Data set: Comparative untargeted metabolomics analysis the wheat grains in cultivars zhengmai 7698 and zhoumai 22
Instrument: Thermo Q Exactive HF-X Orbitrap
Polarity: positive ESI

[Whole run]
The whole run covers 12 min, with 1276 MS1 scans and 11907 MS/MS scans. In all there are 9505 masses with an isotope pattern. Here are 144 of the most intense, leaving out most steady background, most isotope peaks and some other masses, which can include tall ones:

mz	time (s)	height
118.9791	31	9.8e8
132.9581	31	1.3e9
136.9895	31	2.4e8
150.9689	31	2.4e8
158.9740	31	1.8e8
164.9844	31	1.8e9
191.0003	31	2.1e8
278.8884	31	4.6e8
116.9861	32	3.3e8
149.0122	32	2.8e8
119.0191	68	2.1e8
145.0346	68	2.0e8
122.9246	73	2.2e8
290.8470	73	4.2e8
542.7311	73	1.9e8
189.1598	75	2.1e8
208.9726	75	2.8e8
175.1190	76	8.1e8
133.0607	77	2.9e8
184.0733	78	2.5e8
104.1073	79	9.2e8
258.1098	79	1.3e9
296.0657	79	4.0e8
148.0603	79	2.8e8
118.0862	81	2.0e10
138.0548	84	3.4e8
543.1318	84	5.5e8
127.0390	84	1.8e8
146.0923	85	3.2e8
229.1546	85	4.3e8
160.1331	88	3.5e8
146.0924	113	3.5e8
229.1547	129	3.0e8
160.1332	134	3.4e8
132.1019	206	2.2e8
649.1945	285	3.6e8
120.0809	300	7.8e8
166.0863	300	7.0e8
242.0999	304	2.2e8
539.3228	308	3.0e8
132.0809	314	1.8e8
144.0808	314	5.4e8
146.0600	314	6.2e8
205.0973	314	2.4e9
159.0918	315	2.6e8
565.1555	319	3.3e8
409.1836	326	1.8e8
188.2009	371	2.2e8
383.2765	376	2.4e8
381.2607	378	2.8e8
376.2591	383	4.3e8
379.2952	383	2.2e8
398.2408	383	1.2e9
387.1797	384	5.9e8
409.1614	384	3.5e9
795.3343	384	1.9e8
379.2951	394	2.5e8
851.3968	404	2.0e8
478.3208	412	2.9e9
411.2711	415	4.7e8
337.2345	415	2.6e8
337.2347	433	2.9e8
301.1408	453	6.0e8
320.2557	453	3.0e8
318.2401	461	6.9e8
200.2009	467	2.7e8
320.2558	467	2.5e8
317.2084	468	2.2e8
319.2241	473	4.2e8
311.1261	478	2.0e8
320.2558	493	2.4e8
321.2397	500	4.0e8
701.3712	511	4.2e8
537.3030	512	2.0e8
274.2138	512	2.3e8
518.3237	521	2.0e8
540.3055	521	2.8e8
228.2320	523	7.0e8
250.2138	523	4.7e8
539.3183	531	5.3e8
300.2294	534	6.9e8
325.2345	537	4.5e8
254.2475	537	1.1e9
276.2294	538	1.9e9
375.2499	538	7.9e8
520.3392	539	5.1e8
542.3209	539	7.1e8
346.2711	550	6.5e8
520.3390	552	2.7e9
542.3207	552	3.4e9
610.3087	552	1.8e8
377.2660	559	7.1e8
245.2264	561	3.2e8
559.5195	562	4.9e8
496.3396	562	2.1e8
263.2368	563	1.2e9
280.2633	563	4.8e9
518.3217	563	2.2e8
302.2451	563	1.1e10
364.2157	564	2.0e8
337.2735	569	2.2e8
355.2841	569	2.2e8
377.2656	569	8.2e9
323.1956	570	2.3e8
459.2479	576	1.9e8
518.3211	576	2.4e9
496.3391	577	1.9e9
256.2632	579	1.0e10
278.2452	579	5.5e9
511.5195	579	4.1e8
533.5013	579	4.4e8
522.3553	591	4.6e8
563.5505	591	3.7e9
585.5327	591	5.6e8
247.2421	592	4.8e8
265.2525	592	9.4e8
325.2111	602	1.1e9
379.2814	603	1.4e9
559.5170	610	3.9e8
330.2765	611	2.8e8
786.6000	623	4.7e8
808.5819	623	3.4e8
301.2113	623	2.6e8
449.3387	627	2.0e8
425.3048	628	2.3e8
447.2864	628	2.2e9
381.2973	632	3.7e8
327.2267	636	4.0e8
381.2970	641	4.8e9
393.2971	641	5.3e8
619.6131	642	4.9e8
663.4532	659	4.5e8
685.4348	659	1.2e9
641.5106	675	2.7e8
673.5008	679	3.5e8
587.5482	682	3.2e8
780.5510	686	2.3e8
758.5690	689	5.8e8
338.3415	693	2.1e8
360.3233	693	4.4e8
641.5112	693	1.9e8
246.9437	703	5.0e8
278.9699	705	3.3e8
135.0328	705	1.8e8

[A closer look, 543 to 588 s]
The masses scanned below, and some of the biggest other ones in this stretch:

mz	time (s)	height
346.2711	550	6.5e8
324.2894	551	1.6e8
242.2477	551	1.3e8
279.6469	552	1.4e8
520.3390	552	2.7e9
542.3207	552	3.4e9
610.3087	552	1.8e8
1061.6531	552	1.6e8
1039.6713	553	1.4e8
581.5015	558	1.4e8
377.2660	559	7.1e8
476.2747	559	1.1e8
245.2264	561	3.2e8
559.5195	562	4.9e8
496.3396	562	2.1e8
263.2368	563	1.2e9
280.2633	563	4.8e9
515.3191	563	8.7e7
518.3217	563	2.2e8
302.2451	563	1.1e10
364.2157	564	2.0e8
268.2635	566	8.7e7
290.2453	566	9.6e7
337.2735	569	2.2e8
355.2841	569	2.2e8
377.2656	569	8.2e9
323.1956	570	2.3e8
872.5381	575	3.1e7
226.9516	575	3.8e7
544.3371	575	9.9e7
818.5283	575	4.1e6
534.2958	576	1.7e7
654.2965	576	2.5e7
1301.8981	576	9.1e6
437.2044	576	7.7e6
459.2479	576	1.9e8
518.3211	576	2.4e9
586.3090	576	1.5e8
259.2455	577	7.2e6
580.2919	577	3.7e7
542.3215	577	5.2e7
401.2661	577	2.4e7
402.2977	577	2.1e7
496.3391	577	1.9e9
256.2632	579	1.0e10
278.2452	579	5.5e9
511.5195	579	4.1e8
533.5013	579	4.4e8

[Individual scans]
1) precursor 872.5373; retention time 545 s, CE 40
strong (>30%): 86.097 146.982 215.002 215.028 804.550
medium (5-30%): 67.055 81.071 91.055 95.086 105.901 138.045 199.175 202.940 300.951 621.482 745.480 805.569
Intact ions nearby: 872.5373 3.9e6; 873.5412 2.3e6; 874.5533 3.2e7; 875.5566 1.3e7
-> Small ions: 95.086 C7H11+, 86.097 C5H12N+, 81.071 C6H9+, 67.055 C5H7+. Possible markers: 86.097 (leucine or isoleucine immonium).

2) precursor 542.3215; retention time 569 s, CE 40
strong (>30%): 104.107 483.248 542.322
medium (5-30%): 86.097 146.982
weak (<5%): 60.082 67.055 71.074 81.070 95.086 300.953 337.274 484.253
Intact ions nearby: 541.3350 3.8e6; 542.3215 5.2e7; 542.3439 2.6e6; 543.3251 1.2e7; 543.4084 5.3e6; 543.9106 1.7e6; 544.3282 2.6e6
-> Peaks explained: 483.248 C23H41NaO7P+, 146.982 C2H5NaO4P+, 104.107 C5H14NO+, 86.097 C5H12N+, 81.070 C6H9+. C26H50NNaO7P+; most likely C26H50NO7P as [M+Na]+. No structure assigned. Likely class: Glycerophospholipids.

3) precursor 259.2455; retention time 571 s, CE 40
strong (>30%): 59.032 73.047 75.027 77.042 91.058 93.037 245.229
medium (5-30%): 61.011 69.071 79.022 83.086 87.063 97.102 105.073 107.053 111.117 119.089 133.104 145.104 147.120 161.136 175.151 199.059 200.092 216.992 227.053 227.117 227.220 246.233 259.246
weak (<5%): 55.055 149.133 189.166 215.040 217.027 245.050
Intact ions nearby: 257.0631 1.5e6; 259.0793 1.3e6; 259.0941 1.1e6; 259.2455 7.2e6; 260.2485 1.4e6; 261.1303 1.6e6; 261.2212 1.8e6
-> No annotation.

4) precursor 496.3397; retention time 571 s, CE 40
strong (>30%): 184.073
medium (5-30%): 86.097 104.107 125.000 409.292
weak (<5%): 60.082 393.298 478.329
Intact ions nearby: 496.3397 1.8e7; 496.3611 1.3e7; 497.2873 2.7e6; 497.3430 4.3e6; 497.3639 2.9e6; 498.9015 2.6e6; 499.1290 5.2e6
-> Fragment formulas: 184.073 C5H15NO4P+, 125.000 C2H6O4P+, 104.107 C5H14NO+, 86.097 C5H12N+. Fragments are those of a lysophosphatidylcholine. Mass fits LPC 16:0, C24H50NO7P, as [M+H]+. The spectrum gives chain length, not branching or attachment site.

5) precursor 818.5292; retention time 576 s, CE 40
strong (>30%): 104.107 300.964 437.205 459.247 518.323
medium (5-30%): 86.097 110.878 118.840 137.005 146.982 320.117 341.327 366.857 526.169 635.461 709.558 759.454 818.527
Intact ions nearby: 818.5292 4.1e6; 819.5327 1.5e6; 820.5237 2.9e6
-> Ion formula probably C44H78NNaO9P+.

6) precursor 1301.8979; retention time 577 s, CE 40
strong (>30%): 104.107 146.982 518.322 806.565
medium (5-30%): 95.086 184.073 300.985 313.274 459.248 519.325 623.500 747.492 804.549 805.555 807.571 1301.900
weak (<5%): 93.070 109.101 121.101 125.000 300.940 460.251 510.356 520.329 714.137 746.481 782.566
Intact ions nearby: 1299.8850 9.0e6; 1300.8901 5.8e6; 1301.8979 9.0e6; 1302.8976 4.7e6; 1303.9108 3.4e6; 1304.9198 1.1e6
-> Small ions: 104.107 C5H14NO+, 95.086 C7H11+. Possible markers: 104.107 (choline).

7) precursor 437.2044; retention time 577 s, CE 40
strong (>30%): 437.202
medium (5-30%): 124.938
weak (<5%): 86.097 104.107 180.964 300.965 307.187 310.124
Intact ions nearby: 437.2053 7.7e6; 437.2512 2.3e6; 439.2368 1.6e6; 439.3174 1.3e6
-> Elutes with scan 5, which has this ion among its fragments, so it may be a piece broken off in the ion source. Going by this scan only: Small ions: 104.107 C5H14NO+, 86.097 C5H12N+.

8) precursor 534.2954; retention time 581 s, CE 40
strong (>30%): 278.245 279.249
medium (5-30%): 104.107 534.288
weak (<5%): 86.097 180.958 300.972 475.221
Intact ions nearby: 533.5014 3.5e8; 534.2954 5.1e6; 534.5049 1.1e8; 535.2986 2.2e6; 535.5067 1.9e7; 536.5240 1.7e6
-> Comes out with scan 4, and together they fit one molecule, C24H50NO7P, as [M+H]+ there and [M+K]+ here. The ion is then C24H50KNO7P+.

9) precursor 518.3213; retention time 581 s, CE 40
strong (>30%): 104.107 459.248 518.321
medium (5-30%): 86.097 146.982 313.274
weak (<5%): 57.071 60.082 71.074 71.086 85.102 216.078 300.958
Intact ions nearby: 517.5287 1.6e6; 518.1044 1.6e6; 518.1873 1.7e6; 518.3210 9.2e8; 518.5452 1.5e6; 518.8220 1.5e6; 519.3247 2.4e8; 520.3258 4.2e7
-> Elutes with scan 4, and together they fit one molecule, C24H50NO7P, as [M+H]+ there and [M+Na]+ here. The precursor loses C3H9N (trimethylamine) to 459.248. Marker ions: 104.107 choline. [M+Na]+ of LPC 16:0, C24H50NO7P; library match, given at the level the spectrum supports. Belongs to lysophosphatidylcholine.

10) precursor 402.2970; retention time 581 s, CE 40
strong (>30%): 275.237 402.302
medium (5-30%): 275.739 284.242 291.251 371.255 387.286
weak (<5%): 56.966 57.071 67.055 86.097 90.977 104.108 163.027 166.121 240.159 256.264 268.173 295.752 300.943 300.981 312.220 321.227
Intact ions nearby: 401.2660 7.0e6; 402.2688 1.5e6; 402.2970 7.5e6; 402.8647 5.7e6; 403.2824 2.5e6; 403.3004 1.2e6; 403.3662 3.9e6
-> Precursor loses CH5N to 371.255. Small ions: 104.108 C5H14NO+.

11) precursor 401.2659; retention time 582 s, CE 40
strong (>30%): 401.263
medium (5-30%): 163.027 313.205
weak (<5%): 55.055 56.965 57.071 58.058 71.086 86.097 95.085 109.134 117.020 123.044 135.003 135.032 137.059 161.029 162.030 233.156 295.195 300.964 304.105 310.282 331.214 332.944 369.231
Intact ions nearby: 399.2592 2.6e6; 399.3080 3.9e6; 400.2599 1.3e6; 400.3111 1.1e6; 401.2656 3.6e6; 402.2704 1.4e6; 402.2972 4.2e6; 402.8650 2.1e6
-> Small ions: 95.085 C7H11+, 86.097 C5H12N+, 71.086 C5H11+, 57.071 C4H9+, 55.055 C4H7+.

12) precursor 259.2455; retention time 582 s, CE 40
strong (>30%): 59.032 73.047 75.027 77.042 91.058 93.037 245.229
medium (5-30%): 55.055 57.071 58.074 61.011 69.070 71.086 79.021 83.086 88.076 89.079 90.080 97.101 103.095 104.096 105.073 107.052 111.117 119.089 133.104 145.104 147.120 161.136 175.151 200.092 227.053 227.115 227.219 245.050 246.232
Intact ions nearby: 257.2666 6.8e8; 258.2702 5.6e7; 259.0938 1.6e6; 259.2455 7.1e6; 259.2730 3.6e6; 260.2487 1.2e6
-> Small ions: 71.086 C5H11+, 57.071 C4H9+, 55.055 C4H7+.

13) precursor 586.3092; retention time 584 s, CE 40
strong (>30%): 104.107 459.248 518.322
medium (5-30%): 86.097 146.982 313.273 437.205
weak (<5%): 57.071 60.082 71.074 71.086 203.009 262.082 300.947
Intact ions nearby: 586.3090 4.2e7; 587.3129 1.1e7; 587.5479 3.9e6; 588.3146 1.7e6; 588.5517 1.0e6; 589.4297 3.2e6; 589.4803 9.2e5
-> Small ions: 104.107 C5H14NO+, 86.097 C5H12N+. Possible markers: 104.107 (choline), 86.097 (leucine or isoleucine immonium).

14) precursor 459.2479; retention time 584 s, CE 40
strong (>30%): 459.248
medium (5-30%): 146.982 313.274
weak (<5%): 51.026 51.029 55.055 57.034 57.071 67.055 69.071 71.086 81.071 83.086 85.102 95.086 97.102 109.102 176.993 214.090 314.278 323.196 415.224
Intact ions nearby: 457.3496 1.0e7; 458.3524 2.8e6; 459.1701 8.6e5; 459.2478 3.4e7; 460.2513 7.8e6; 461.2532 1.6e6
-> Fragment formulas: 313.274 C19H37O3+, 146.982 C2H5NaO4P+, 71.086 C5H11+, 57.071 C4H9+. Ion formula probably C21H41NaO7P+. Likely class: Glycerophospholipids.
Candidates for C21H41O7P [M+Na]+, with the chance of each: CCCCCCCCCCCCCCCC(=O)OCC(O)COP1(=O)OCCO1 (in silico) (12%); other (88%)

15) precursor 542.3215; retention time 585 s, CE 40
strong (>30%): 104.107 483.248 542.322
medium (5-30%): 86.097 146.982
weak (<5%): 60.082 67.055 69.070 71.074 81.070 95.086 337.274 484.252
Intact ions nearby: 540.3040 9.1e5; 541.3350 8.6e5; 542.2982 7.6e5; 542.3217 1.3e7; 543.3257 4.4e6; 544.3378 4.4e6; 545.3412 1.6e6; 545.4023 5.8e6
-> Assigned ions: 483.248 C23H41NaO7P+, 337.274 C21H37O3+, 146.982 C2H5NaO4P+, 104.107 C5H14NO+, 86.097 C5H12N+, 81.070 C6H9+. C26H50NNaO7P+; most likely C26H50NO7P as [M+Na]+. No structure assigned. Likely class: Glycerophospholipids.

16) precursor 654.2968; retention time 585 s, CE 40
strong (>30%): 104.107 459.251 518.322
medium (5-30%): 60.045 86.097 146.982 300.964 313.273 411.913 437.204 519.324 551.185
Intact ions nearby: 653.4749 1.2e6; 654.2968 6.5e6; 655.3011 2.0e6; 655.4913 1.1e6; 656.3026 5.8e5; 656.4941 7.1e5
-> Small ions: 104.107 C5H14NO+, 86.097 C5H12N+, 60.045 C2H6NO+. Possible markers: 104.107 (choline), 86.097 (leucine or isoleucine immonium).

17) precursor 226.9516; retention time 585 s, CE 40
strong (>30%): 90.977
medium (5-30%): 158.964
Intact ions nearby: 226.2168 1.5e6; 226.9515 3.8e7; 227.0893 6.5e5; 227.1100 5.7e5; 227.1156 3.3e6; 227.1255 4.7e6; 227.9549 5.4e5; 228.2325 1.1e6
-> Likely salt cluster ion.

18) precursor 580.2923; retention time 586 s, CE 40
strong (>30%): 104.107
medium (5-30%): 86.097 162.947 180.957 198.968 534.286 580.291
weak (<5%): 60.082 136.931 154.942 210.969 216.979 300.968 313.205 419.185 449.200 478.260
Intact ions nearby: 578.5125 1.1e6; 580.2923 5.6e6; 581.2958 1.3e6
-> Small ions: 104.107 C5H14NO+, 86.097 C5H12N+. Possible markers: 104.107 (choline).

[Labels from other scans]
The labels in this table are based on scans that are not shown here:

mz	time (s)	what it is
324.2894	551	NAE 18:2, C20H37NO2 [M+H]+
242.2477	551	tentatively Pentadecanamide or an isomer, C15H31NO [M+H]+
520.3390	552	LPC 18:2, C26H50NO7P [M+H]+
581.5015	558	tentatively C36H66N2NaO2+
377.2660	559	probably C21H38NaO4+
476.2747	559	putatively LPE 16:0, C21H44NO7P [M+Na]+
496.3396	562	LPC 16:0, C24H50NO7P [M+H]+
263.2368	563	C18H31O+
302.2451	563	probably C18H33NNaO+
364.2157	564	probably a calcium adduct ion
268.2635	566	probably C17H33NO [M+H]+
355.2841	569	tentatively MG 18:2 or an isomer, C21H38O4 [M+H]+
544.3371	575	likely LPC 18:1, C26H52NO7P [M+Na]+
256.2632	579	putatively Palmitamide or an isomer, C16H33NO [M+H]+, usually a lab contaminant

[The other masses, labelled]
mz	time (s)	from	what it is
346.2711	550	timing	probably [M+Na]+ of the molecule that gives 324.2894 (NAE 18:2)
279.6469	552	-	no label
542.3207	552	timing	probably [M+Na]+ of the molecule that gives 520.3390 (LPC 18:2)
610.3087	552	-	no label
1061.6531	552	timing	probably [2M+Na]+ of the molecule that gives 520.3390 (LPC 18:2)
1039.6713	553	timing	probably [2M+H]+ of the molecule that gives 520.3390 (LPC 18:2)
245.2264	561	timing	probably [M+H-H2O]+ of the molecule that gives 263.2368 (C18H30O)
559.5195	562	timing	probably [2M+H]+ of the molecule that gives 302.2451 (C18H33NO)
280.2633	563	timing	probably [M+H]+ of the molecule that gives 302.2451 (C18H33NO)
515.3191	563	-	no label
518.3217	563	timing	probably [M+Na]+ of the molecule that gives 496.3396 (LPC 16:0)
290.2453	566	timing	probably [M+Na]+ of the molecule that gives 268.2635 (C17H33NO)
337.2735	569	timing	probably [M+H-H2O]+ of the molecule that gives 355.2841 (tentatively MG 18:2 or an isomer)
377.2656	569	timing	probably [M+Na]+ of the molecule that gives 355.2841 (tentatively MG 18:2 or an isomer)
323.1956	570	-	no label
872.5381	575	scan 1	no label
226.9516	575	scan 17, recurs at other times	probably a salt cluster ion (perhaps background, or a peak's tail)
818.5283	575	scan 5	tentatively C44H78NNaO9P+
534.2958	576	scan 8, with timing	probably [M+K]+ of the molecule that gives 518.3211 (putatively LPC 16:0)
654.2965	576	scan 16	no label
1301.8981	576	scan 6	no label
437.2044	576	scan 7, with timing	probably an in-source fragment of the molecule that gives 818.5283 (tentatively C44H78NNaO9P+)
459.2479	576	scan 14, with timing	C21H41NaO7P+, probably an in-source fragment of the molecule that gives 518.3211 (putatively LPC 16:0)
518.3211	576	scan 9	putatively LPC 16:0, C24H50NO7P [M+Na]+
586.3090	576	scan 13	no label
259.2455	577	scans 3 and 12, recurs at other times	no label (perhaps background, or a peak's tail)
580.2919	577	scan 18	no label
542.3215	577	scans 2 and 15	probably C26H50NO7P [M+Na]+
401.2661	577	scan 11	no label
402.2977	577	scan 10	no label
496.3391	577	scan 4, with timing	probably [M+H]+ of the molecule that gives 518.3211 (putatively LPC 16:0)
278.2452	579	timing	probably [M+Na]+ of the molecule that gives 256.2632 (putatively Palmitamide or an isomer), usually a lab contaminant
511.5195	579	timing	probably [2M+H]+ of the molecule that gives 256.2632 (putatively Palmitamide or an isomer), usually a lab contaminant
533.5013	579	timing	probably [2M+Na]+ of the molecule that gives 256.2632 (putatively Palmitamide or an isomer), usually a lab contaminant

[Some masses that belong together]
- At 551 s, 2 masses probably come from one molecule, NAE 18:2 (C20H37NO2): 324.2894 [M+H]+ and 346.2711 [M+Na]+.
- At 552 s, 4 masses probably come from one molecule, LPC 18:2 (C26H50NO7P): 520.3390 [M+H]+, 542.3207 [M+Na]+, 1039.6713 [2M+H]+ and 1061.6531 [2M+Na]+.
- At 562 s, 2 masses probably come from one molecule, LPC 16:0 (C24H50NO7P): 496.3396 [M+H]+ and 518.3217 [M+Na]+.
- At 563 s, 2 masses probably come from one molecule, C18H30O: 263.2368 [M+H]+ and 245.2264 [M+H-H2O]+.
- At 563 s, 3 masses probably come from one molecule, C18H33NO: 302.2451 [M+Na]+, 280.2633 [M+H]+ and 559.5195 [2M+H]+.
- At 566 s, 2 masses probably come from one molecule, C17H33NO: 268.2635 [M+H]+ and 290.2453 [M+Na]+.
- At 569 s, 3 masses probably come from one molecule, tentatively MG 18:2 or an isomer (C21H38O4): 355.2841 [M+H]+, 377.2656 [M+Na]+ and 337.2735 [M+H-H2O]+.
- At 576 s, 4 masses probably come from one molecule, putatively LPC 16:0 (C24H50NO7P): 518.3211 [M+Na]+, 496.3391 [M+H]+, 534.2958 [M+K]+ and 459.2479 fragment.
- At 579 s, 4 masses probably come from one molecule, putatively Palmitamide or an isomer (C16H33NO), usually a lab contaminant: 256.2632 [M+H]+, 278.2452 [M+Na]+, 511.5195 [2M+H]+ and 533.5013 [2M+Na]+.